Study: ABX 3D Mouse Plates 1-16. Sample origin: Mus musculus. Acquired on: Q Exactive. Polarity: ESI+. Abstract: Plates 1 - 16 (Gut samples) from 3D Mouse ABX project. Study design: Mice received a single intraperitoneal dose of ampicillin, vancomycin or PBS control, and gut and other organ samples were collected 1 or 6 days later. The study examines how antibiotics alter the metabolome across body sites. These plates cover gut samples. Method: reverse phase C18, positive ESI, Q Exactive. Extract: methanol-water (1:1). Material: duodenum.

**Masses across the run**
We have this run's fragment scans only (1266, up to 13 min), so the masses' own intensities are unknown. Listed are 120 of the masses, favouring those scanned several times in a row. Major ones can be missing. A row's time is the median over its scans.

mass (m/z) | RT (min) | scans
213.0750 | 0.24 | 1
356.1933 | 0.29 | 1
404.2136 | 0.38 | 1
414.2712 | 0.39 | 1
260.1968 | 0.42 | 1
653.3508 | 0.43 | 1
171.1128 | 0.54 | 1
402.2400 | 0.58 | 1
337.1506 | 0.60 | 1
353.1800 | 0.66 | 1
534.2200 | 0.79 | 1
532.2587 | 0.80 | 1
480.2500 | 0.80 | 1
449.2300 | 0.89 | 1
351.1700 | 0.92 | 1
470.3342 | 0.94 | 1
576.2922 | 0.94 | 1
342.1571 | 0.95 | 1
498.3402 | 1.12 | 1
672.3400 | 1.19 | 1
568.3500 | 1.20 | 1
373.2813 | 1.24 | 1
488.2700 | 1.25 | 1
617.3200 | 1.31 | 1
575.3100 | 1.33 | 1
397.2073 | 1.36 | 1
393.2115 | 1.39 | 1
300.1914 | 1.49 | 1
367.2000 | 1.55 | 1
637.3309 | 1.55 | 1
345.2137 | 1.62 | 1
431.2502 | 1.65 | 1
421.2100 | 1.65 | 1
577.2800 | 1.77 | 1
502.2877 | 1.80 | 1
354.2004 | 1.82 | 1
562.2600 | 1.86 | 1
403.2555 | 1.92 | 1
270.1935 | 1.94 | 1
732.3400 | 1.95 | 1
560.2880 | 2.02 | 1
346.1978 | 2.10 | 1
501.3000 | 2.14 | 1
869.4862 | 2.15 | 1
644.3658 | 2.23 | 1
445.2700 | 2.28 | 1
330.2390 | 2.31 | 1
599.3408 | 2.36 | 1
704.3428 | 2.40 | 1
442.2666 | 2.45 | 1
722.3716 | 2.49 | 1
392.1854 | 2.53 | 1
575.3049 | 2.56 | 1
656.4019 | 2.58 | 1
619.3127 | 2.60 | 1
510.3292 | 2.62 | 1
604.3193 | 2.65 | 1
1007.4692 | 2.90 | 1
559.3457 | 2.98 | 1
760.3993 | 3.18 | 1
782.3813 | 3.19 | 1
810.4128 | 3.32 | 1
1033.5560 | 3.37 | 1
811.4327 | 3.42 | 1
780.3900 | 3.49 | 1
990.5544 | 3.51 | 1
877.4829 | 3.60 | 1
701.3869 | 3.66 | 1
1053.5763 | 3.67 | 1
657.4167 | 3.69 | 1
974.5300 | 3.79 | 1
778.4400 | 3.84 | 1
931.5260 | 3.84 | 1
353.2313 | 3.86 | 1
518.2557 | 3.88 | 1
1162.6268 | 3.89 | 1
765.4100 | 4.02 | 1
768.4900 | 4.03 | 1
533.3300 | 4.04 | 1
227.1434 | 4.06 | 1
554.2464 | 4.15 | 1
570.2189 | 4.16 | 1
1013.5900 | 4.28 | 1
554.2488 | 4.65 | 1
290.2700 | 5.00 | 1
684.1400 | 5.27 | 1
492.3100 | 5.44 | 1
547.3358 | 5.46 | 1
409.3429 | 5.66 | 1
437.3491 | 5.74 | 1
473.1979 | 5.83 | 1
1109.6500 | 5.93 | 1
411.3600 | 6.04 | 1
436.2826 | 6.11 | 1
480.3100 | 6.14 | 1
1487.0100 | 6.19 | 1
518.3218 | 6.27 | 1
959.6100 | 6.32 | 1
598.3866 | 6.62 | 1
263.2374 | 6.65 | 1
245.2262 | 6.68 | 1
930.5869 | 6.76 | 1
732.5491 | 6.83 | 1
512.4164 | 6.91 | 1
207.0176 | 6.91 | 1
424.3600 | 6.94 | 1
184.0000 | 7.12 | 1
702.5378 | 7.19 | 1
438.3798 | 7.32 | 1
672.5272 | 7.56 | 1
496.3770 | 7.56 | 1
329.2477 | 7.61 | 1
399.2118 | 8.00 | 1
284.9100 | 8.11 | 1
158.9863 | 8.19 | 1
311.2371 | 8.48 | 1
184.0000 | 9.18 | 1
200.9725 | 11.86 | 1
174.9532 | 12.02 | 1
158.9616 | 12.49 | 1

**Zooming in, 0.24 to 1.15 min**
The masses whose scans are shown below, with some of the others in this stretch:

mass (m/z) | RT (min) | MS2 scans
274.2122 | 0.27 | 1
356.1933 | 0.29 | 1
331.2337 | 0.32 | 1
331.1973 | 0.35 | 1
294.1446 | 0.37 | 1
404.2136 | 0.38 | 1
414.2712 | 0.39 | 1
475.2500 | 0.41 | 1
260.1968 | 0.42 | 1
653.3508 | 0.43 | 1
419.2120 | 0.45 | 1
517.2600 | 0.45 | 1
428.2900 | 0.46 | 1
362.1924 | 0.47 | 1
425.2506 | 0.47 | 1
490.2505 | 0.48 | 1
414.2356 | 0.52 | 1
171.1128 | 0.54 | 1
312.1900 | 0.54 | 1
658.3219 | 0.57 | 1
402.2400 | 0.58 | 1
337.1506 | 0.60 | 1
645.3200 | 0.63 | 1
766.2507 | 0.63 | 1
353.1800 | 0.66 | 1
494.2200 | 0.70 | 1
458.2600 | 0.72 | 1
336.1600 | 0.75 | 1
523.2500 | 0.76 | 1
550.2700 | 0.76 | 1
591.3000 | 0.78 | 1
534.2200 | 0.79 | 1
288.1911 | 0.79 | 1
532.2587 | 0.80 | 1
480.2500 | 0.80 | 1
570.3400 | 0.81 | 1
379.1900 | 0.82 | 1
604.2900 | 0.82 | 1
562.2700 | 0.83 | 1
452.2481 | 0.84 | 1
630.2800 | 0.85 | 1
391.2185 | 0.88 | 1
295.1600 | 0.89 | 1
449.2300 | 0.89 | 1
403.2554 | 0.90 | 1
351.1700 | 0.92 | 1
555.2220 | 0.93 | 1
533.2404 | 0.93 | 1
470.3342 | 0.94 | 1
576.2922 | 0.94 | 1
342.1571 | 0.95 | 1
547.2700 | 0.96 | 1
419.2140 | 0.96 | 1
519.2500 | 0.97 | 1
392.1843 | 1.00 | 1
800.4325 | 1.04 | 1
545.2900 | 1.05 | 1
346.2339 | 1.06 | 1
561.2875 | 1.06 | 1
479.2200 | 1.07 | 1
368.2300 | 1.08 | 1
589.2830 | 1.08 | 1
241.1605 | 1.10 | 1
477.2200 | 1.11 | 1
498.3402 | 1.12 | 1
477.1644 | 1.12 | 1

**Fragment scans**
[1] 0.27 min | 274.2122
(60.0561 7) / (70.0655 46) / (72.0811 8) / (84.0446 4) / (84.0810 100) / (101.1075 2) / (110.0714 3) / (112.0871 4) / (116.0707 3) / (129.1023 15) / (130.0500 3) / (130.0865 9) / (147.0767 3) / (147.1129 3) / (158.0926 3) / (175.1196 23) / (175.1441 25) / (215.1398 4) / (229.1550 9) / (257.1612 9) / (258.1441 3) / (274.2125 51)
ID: By mass alone: 130.0865 C6H12NO2+, 84.0810 C5H10N+, 72.0811 C4H10N+, 70.0655 C4H8N+. Ranked ion formulas (unconfirmed): C13H28N3O3+, score 0.28. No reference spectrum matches. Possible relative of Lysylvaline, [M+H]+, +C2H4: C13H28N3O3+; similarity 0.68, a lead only.

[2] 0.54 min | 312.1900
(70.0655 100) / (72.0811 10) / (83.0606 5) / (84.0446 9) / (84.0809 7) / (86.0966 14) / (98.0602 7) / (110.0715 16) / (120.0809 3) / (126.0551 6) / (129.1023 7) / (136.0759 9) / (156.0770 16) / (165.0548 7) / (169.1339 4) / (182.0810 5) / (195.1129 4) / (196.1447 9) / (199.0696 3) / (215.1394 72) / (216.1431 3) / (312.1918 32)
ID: Ion C15H26N3O4+, likely [M+H]+ of C15H25N3O4; structure open.
Annotated peaks: 312.1918 = C15H26N3O4+ (precursor); 215.1394 = C10H19N2O3+; 196.1447 = C10H18N3O+; 182.0810 = C9H12NO3+; 169.1339 = C9H17N2O+; 165.0548 = C9H9O3+; 156.0770 = C6H10N3O2+; 136.0759 = C8H10NO+; 126.0551 = C6H8NO2+; 110.0715 = C5H8N3+; 98.0602 = C5H8NO+; 86.0966 = C5H12N+; 84.0809 = C5H10N+; 84.0446 = C4H6NO+; 83.0606 = C4H7N2+; 72.0811 = C4H10N+; 70.0655 = C4H8N+

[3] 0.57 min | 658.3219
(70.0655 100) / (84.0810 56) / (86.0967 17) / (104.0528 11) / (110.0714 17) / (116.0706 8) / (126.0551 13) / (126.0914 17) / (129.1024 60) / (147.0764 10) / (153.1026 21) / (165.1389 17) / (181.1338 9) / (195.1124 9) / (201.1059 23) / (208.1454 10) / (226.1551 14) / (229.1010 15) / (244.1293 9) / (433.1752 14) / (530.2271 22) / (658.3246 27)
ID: Ion C28H48N7O9S+, likely [M+H]+ of C28H47N7O9S; structure open.
Annotated peaks: 658.3246 = C28H48N7O9S+ (precursor); 530.2271 = C22H36N5O8S+; 244.1293 = C10H18N3O4+; 226.1551 = C11H20N3O2+; 208.1454 = C11H18N3O+; 201.1059 = C9H17N2OS+; 195.1124 = C10H15N2O2+; 181.1338 = C10H17N2O+; 165.1389 = C10H17N2+; 153.1026 = C8H13N2O+; 147.0764 = C5H11N2O3+; 126.0914 = C7H12NO+; 126.0551 = C6H8NO2+; 116.0706 = C5H10NO2+; 110.0714 = C5H8N3+; 104.0528 = C4H10NS+; 86.0967 = C5H12N+; 84.0810 = C5H10N+; 70.0655 = C4H8N+
Ranked candidates for C28H47N7O9S [M+H]+: CSCCC(NC(=O)C1CCCN1C(=O)C1CCCN1C(=O)C(N)CCCCN)C(=O)NC(CC(=O)O)C(=O)NC(C)C(=O)O (in silico), p=15%; other, p=85%

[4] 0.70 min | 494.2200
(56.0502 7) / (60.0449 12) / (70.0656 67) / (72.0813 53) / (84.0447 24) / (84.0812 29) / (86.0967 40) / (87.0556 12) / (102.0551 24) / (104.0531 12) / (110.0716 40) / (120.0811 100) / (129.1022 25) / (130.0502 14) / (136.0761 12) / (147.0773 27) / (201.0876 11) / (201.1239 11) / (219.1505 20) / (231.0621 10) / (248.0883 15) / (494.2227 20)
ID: Ion C20H33N5NaO8+, likely [M+Na]+ of C20H33N5O8; structure open. Likely class: Polypeptides. Another ion of the same compound would help confirm this.
Annotated peaks: 494.2227 = C20H33N5NaO8+ (precursor); 248.0883 = C8H14N3O6+; 231.0621 = C8H11N2O6+; 219.1505 = C13H19N2O+; 201.1239 = C9H17N2O3+; 201.0876 = C8H13N2O4+; 147.0773 = C5H11N2O3+; 136.0761 = C8H10NO+; 130.0502 = C5H8NO3+; 120.0811 = C8H10N+; 110.0716 = C5H8N3+; 102.0551 = C4H8NO2+; 87.0556 = C3H7N2O+; 86.0967 = C5H12N+; 84.0812 = C5H10N+; 84.0447 = C4H6NO+; 72.0813 = C4H10N+; 70.0656 = C4H8N+; 60.0449 = C2H6NO+; 56.0502 = C3H6N+

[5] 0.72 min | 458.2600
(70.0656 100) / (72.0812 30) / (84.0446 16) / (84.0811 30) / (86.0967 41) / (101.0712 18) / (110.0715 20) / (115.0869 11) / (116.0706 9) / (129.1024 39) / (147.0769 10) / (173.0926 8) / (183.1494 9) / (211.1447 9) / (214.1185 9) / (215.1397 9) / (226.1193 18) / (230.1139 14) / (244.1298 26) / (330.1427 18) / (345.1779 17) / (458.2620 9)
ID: Ion C20H36N5O7+, likely [M+H]+ of C20H35N5O7; structure open. Likely class: Polypeptides.
Annotated peaks: 458.2620 = C20H36N5O7+ (precursor); 345.1779 = C14H25N4O6+; 244.1298 = C10H18N3O4+; 230.1139 = C9H16N3O4+; 226.1193 = C10H16N3O3+; 215.1397 = C10H19N2O3+; 214.1185 = C9H16N3O3+; 211.1447 = C11H19N2O2+; 183.1494 = C10H19N2O+; 173.0926 = C7H13N2O3+; 147.0769 = C5H11N2O3+; 116.0706 = C5H10NO2+; 115.0869 = C5H11N2O+; 110.0715 = C5H8N3+; 101.0712 = C4H9N2O+; 86.0967 = C5H12N+; 84.0811 = C5H10N+; 84.0446 = C4H6NO+; 72.0812 = C4H10N+; 70.0656 = C4H8N+

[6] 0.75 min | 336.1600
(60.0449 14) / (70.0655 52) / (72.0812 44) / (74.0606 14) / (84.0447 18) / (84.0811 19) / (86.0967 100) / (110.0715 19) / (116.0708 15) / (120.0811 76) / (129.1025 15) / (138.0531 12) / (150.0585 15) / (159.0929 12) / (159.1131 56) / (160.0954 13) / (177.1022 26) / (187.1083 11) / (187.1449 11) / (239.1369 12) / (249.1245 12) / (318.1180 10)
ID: Ion C13H26N3O5S+, likely [M+H]+ of C13H25N3O5S; structure open. This scan alone may not settle the call.
Annotated peaks: 249.1245 = C13H17N2O3+; 187.1449 = C9H19N2O2+; 187.1083 = C8H15N2O3+; 177.1022 = C10H13N2O+; 159.1131 = C7H15N2O2+; 159.0929 = C10H11N2+; 150.0585 = C5H12NO2S+; 120.0811 = C8H10N+; 116.0708 = C5H10NO2+; 110.0715 = C5H8N3+; 86.0967 = C5H12N+; 84.0811 = C5H10N+; 84.0447 = C4H6NO+; 74.0606 = C3H8NO+; 72.0812 = C4H10N+; 70.0655 = C4H8N+; 60.0449 = C2H6NO+
Ranked candidates for C13H25N3O5S [M+H]+: Val-Ser-Met, CSCCC(NC(=O)C(CO)NC(=O)C(N)C(C)C)C(=O)O, p=35%; other, p=65%

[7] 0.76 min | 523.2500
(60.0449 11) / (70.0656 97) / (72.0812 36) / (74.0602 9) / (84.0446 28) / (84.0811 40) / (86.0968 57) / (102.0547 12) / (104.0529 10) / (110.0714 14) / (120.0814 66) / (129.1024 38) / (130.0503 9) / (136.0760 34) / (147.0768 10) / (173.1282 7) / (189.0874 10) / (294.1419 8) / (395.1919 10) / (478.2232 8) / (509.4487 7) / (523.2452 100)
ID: By mass alone: 147.0768 C5H11N2O3+, 136.0760 C8H10NO+, 130.0503 C5H8NO3+, 120.0814 C8H10N+, 110.0714 C5H8N3+, 102.0547 C4H8NO2+, 86.0968 C5H12N+, 84.0811 C5H10N+, 84.0446 C4H6NO+, 74.0602 C3H8NO+, 72.0812 C4H10N+, 70.0656 C4H8N+, 60.0449 C2H6NO+. Ranked ion formulas (unconfirmed): C22H39N2O12+, score 0.48. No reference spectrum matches.

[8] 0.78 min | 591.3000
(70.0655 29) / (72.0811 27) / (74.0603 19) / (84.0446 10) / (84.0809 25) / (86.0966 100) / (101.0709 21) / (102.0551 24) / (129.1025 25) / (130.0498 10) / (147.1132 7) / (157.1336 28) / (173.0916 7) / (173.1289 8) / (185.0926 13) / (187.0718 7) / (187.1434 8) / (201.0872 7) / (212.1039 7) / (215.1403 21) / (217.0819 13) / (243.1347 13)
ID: By mass alone: 173.1289 C8H17N2O2+, 157.1336 C8H17N2O+, 147.1132 C6H15N2O2+, 130.0498 C5H8NO3+, 102.0551 C4H8NO2+, 101.0709 C4H9N2O+, 86.0966 C5H12N+, 84.0809 C5H10N+, 84.0446 C4H6NO+, 74.0603 C3H8NO+, 72.0811 C4H10N+, 70.0655 C4H8N+. Ranked ion formulas (unconfirmed): C24H43N6O11+, score 0.08. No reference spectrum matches.

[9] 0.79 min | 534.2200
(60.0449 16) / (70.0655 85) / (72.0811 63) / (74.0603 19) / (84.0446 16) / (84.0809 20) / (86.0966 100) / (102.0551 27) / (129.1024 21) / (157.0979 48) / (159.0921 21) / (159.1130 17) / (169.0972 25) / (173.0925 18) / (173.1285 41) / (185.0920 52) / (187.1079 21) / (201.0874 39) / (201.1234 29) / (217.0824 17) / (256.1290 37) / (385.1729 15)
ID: Ion formula probably C24H32N5O9+. Another ion of the same compound would help confirm this.
Annotated peaks: 385.1729 = C16H25N4O7+; 256.1290 = C11H18N3O4+; 217.0824 = C8H13N2O5+; 201.1234 = C9H17N2O3+; 201.0874 = C8H13N2O4+; 187.1079 = C8H15N2O3+; 185.0920 = C8H13N2O3+; 173.1285 = C8H17N2O2+; 173.0925 = C7H13N2O3+; 169.0972 = C8H13N2O2+; 159.1130 = C7H15N2O2+; 159.0921 = C10H11N2+; 157.0979 = C7H13N2O2+; 102.0551 = C4H8NO2+; 86.0966 = C5H12N+; 84.0809 = C5H10N+; 84.0446 = C4H6NO+; 74.0603 = C3H8NO+; 72.0811 = C4H10N+; 70.0655 = C4H8N+; 60.0449 = C2H6NO+

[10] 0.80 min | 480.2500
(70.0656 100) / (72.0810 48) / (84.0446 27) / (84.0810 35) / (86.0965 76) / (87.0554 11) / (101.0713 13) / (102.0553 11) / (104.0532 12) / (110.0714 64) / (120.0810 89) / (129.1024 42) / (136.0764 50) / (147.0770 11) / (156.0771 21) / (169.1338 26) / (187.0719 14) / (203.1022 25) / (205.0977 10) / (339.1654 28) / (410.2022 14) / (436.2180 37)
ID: By mass alone: 169.1338 C9H17N2O+, 156.0771 C6H10N3O2+, 147.0770 C5H11N2O3+, 136.0764 C8H10NO+, 120.0810 C8H10N+, 110.0714 C5H8N3+, 102.0553 C4H8NO2+, 101.0713 C4H9N2O+, 87.0554 C3H7N2O+, 86.0965 C5H12N+, 84.0810 C5H10N+, 84.0446 C4H6NO+, 72.0810 C4H10N+, 70.0656 C4H8N+. Ranked ion formulas (unconfirmed): C27H34N3O5+, score 0.40. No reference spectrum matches.

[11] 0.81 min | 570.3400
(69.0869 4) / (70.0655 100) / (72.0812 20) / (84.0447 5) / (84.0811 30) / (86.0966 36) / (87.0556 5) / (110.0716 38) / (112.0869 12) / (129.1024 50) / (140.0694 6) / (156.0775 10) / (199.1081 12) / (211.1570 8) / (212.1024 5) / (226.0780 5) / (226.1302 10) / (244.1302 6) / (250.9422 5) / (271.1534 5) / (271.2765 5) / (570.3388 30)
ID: By mass alone: 112.0869 C5H10N3+, 110.0716 C5H8N3+, 87.0556 C3H7N2O+, 86.0966 C5H12N+, 84.0811 C5H10N+, 84.0447 C4H6NO+, 72.0812 C4H10N+, 70.0655 C4H8N+. Formula: undetermined. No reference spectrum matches.

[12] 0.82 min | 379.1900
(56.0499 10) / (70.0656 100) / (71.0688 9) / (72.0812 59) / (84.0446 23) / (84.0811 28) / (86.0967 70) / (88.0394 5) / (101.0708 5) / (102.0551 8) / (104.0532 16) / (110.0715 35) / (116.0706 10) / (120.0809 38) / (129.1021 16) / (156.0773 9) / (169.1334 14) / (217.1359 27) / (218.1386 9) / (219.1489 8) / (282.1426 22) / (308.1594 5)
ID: By mass alone: 156.0773 C6H10N3O2+, 120.0809 C8H10N+, 116.0706 C5H10NO2+, 110.0715 C5H8N3+, 102.0551 C4H8NO2+, 86.0967 C5H12N+, 84.0811 C5H10N+, 84.0446 C4H6NO+, 72.0812 C4H10N+, 70.0656 C4H8N+, 56.0499 C3H6N+. Formula: undetermined. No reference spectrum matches.

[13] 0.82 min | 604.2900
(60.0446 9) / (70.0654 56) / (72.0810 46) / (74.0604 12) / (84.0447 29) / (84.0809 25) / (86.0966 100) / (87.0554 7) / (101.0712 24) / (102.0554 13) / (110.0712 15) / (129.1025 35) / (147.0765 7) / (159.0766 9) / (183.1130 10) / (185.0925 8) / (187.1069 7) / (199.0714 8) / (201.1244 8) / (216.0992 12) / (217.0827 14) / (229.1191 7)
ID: By mass alone: 159.0766 C6H11N2O3+, 147.0765 C5H11N2O3+, 110.0712 C5H8N3+, 102.0554 C4H8NO2+, 101.0712 C4H9N2O+, 87.0554 C3H7N2O+, 86.0966 C5H12N+, 84.0809 C5H10N+, 84.0447 C4H6NO+, 74.0604 C3H8NO+, 72.0810 C4H10N+, 70.0654 C4H8N+, 60.0446 C2H6NO+. Formula: undetermined. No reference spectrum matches.

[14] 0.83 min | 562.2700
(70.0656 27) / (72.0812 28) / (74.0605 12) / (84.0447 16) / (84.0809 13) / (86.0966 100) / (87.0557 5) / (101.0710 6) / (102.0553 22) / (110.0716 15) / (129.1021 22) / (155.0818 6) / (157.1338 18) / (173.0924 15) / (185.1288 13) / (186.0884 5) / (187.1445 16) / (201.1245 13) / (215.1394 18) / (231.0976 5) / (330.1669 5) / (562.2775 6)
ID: Ion formula probably C23H40N5O11+. Another ion of the same compound would help confirm this.
Annotated peaks: 562.2775 = C23H40N5O11+ (precursor); 330.1669 = C14H24N3O6+; 231.0976 = C9H15N2O5+; 215.1394 = C10H19N2O3+; 201.1245 = C9H17N2O3+; 187.1445 = C9H19N2O2+; 186.0884 = C7H12N3O3+; 185.1288 = C9H17N2O2+; 173.0924 = C7H13N2O3+; 157.1338 = C8H17N2O+; 155.0818 = C7H11N2O2+; 110.0716 = C5H8N3+; 102.0553 = C4H8NO2+; 101.0710 = C4H9N2O+; 87.0557 = C3H7N2O+; 86.0966 = C5H12N+; 84.0809 = C5H10N+; 84.0447 = C4H6NO+; 74.0605 = C3H8NO+; 72.0812 = C4H10N+; 70.0656 = C4H8N+

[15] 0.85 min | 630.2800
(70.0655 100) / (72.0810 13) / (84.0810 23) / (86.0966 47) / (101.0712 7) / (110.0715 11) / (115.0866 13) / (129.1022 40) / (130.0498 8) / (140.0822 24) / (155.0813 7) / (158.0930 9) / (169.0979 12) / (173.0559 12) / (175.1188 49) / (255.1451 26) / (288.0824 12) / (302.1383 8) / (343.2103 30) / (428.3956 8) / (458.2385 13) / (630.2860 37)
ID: By mass alone: 173.0559 C6H9N2O4+, 140.0822 C6H10N3O+, 130.0498 C5H8NO3+, 115.0866 C5H11N2O+, 110.0715 C5H8N3+, 101.0712 C4H9N2O+, 86.0966 C5H12N+, 84.0810 C5H10N+, 72.0810 C4H10N+, 70.0655 C4H8N+. Formula: undetermined. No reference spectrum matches.

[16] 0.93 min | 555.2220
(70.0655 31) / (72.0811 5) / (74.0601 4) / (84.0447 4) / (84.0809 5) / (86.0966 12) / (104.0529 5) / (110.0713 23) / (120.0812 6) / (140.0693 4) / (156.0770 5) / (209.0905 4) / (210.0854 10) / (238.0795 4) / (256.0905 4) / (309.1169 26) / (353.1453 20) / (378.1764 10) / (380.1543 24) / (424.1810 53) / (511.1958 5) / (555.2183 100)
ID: By mass alone: 156.0770 C6H10N3O2+, 120.0812 C8H10N+, 110.0713 C5H8N3+, 86.0966 C5H12N+, 84.0809 C5H10N+, 84.0447 C4H6NO+, 74.0601 C3H8NO+, 72.0811 C4H10N+, 70.0655 C4H8N+. Formula: undetermined. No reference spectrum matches.

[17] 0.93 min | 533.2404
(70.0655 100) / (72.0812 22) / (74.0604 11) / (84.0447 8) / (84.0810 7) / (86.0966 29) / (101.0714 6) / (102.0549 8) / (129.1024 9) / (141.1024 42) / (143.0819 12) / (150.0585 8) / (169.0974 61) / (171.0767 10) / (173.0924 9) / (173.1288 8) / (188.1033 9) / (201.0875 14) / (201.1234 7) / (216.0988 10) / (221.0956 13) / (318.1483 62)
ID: Ion C21H37N6O8S+, likely [M+H]+ of C21H36N6O8S; structure open.
Annotated peaks: 318.1483 = C13H24N3O4S+; 216.0988 = C8H14N3O4+; 201.1234 = C9H17N2O3+; 201.0875 = C8H13N2O4+; 188.1033 = C7H14N3O3+; 173.1288 = C8H17N2O2+; 173.0924 = C7H13N2O3+; 171.0767 = C7H11N2O3+; 169.0974 = C8H13N2O2+; 150.0585 = C5H12NO2S+; 143.0819 = C6H11N2O2+; 141.1024 = C7H13N2O+; 102.0549 = C4H8NO2+; 101.0714 = C4H9N2O+; 86.0966 = C5H12N+; 84.0810 = C5H10N+; 84.0447 = C4H6NO+; 74.0604 = C3H8NO+; 72.0812 = C4H10N+; 70.0655 = C4H8N+
Ranked candidates for C21H36N6O8S [M+H]+: CSCCC(NC(=O)C(C)NC(=O)C1CCCN1C(=O)C(NC(=O)C(N)CC(N)=O)C(C)O)C(=O)O (in silico), p=11%; other, p=89%

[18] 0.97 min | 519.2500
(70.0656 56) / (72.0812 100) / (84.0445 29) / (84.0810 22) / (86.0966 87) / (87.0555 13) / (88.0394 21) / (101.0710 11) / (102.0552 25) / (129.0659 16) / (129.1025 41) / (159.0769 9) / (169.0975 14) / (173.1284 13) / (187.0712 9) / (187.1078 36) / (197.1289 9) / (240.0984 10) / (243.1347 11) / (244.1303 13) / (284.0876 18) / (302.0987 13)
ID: Ion formula probably C21H36N5O10+. What was isolated is the M+1 isotope of that ion.

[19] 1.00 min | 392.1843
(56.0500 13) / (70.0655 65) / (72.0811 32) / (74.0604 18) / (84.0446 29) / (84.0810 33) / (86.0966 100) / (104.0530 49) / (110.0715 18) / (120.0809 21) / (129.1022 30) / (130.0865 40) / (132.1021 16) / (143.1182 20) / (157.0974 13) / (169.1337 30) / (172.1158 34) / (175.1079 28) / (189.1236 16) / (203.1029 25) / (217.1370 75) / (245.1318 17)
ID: Ion formula probably C16H30N3O6S+.
Annotated peaks: 245.1318 = C11H21N2O2S+; 217.1370 = C10H21N2OS+; 203.1029 = C8H15N2O4+; 189.1236 = C8H17N2O3+; 175.1079 = C7H15N2O3+; 172.1158 = C9H18NS+; 169.1337 = C9H17N2O+; 157.0974 = C7H13N2O2+; 143.1182 = C7H15N2O+; 132.1021 = C6H14NO2+; 130.0865 = C6H12NO2+; 120.0809 = C8H10N+; 110.0715 = C5H8N3+; 104.0530 = C4H10NS+; 86.0966 = C5H12N+; 84.0810 = C5H10N+; 84.0446 = C4H6NO+; 74.0604 = C3H8NO+; 72.0811 = C4H10N+; 70.0655 = C4H8N+; 56.0500 = C3H6N+

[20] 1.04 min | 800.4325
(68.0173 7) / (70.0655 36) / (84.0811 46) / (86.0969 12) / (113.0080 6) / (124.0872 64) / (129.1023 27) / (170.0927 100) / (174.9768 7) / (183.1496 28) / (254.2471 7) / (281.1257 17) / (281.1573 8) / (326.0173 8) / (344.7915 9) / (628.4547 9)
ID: By mass alone: 170.0927 C7H12N3O2+, 124.0872 C6H10N3+, 86.0969 C5H12N+, 84.0811 C5H10N+, 70.0655 C4H8N+. Formula: undetermined. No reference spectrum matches.

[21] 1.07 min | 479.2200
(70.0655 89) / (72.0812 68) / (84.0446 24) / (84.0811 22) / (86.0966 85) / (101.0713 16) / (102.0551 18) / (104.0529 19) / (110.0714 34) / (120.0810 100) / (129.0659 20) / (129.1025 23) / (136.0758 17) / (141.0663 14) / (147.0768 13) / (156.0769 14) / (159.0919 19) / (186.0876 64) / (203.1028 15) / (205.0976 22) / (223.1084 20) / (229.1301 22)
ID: By mass alone: 159.0919 C10H11N2+, 156.0769 C6H10N3O2+, 147.0768 C5H11N2O3+, 141.0663 C6H9N2O2+, 136.0758 C8H10NO+, 129.0659 C5H9N2O2+, 120.0810 C8H10N+, 110.0714 C5H8N3+, 102.0551 C4H8NO2+, 101.0713 C4H9N2O+, 86.0966 C5H12N+, 84.0811 C5H10N+, 84.0446 C4H6NO+, 72.0812 C4H10N+, 70.0655 C4H8N+. Formula: undetermined. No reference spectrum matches.

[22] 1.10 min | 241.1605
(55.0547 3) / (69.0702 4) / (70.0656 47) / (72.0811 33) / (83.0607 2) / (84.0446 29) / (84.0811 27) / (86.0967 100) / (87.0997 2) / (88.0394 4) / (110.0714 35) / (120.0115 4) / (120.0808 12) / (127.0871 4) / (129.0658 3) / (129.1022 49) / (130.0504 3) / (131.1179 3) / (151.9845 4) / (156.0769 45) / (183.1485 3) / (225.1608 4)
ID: Formula: undetermined. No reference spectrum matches.

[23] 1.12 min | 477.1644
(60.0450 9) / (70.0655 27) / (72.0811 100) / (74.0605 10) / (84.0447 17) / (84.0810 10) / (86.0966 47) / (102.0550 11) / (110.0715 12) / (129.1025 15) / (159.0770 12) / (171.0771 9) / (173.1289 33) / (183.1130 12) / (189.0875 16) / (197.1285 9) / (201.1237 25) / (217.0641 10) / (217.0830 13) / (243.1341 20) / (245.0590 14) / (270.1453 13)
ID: By mass alone: 173.1289 C8H17N2O2+, 171.0771 C7H11N2O3+, 159.0770 C6H11N2O3+, 110.0715 C5H8N3+, 102.0550 C4H8NO2+, 86.0966 C5H12N+, 84.0810 C5H10N+, 84.0447 C4H6NO+, 74.0605 C3H8NO+, 72.0811 C4H10N+, 70.0655 C4H8N+, 60.0450 C2H6NO+. Formula: undetermined. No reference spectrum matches.

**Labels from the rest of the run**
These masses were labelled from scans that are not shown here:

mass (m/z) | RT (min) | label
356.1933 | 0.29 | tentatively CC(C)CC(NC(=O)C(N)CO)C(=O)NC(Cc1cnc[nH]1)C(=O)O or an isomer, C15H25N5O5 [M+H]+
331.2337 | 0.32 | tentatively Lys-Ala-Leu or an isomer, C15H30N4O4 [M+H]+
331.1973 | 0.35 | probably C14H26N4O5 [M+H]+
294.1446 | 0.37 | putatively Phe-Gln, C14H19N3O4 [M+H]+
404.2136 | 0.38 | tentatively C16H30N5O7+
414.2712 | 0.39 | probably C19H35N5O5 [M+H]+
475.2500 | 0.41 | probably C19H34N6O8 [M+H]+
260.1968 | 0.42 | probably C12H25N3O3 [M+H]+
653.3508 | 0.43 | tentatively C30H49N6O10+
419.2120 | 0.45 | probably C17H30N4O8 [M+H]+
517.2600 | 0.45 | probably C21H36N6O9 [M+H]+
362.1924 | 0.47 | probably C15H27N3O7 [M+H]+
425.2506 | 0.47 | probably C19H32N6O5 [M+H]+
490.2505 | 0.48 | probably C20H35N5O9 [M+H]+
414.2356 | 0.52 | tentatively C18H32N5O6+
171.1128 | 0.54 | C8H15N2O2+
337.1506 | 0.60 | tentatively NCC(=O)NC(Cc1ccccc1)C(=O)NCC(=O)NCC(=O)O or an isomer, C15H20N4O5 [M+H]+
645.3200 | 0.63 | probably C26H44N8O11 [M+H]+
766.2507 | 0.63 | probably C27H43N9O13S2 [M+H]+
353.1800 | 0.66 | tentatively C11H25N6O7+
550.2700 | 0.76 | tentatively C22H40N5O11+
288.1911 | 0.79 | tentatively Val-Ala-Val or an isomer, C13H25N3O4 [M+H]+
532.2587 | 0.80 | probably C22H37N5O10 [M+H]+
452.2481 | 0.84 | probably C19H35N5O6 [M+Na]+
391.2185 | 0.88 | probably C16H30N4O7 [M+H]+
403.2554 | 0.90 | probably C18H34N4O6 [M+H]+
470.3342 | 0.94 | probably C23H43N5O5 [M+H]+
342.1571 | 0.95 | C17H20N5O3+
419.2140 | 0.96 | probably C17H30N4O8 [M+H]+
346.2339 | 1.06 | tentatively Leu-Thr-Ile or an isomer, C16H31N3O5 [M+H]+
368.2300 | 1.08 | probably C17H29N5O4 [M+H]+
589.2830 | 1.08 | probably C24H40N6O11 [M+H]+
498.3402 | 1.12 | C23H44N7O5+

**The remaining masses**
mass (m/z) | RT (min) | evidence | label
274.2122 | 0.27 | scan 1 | unlabelled
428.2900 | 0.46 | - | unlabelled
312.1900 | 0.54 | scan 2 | probably C15H25N3O4 [M+H]+
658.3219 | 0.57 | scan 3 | probably C28H47N7O9S [M+H]+
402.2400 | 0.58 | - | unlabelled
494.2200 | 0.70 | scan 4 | probably C20H33N5O8 [M+Na]+
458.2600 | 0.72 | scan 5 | probably C20H35N5O7 [M+H]+
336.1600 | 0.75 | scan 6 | probably C13H25N3O5S [M+H]+
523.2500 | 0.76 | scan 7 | unlabelled
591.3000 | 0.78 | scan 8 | unlabelled
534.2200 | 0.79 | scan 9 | tentatively C24H32N5O9+
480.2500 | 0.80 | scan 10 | unlabelled
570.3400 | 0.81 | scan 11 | unlabelled
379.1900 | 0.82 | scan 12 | unlabelled
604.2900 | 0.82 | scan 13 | unlabelled
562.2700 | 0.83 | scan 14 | tentatively C23H40N5O11+
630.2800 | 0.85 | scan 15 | unlabelled
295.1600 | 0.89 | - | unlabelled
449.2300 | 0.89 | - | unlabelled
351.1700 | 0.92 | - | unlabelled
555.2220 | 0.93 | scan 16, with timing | probably [M+Na]+ of the molecule that gives 533.2404 (C21H36N6O8S)
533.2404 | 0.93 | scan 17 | probably C21H36N6O8S [M+H]+
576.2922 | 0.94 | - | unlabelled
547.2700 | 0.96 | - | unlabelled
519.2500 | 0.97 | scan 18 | perhaps an isotope peak of C21H36N5O10+
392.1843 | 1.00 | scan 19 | tentatively C16H30N3O6S+
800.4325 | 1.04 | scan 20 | unlabelled
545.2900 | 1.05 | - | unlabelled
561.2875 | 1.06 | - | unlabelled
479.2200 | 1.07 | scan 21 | unlabelled
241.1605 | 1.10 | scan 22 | unlabelled
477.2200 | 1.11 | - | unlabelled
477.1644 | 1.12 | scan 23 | unlabelled

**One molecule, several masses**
- At 0.93 min, 2 masses probably come from one molecule, C21H36N6O8S: 533.2404 [M+H]+ and 555.2220 [M+Na]+.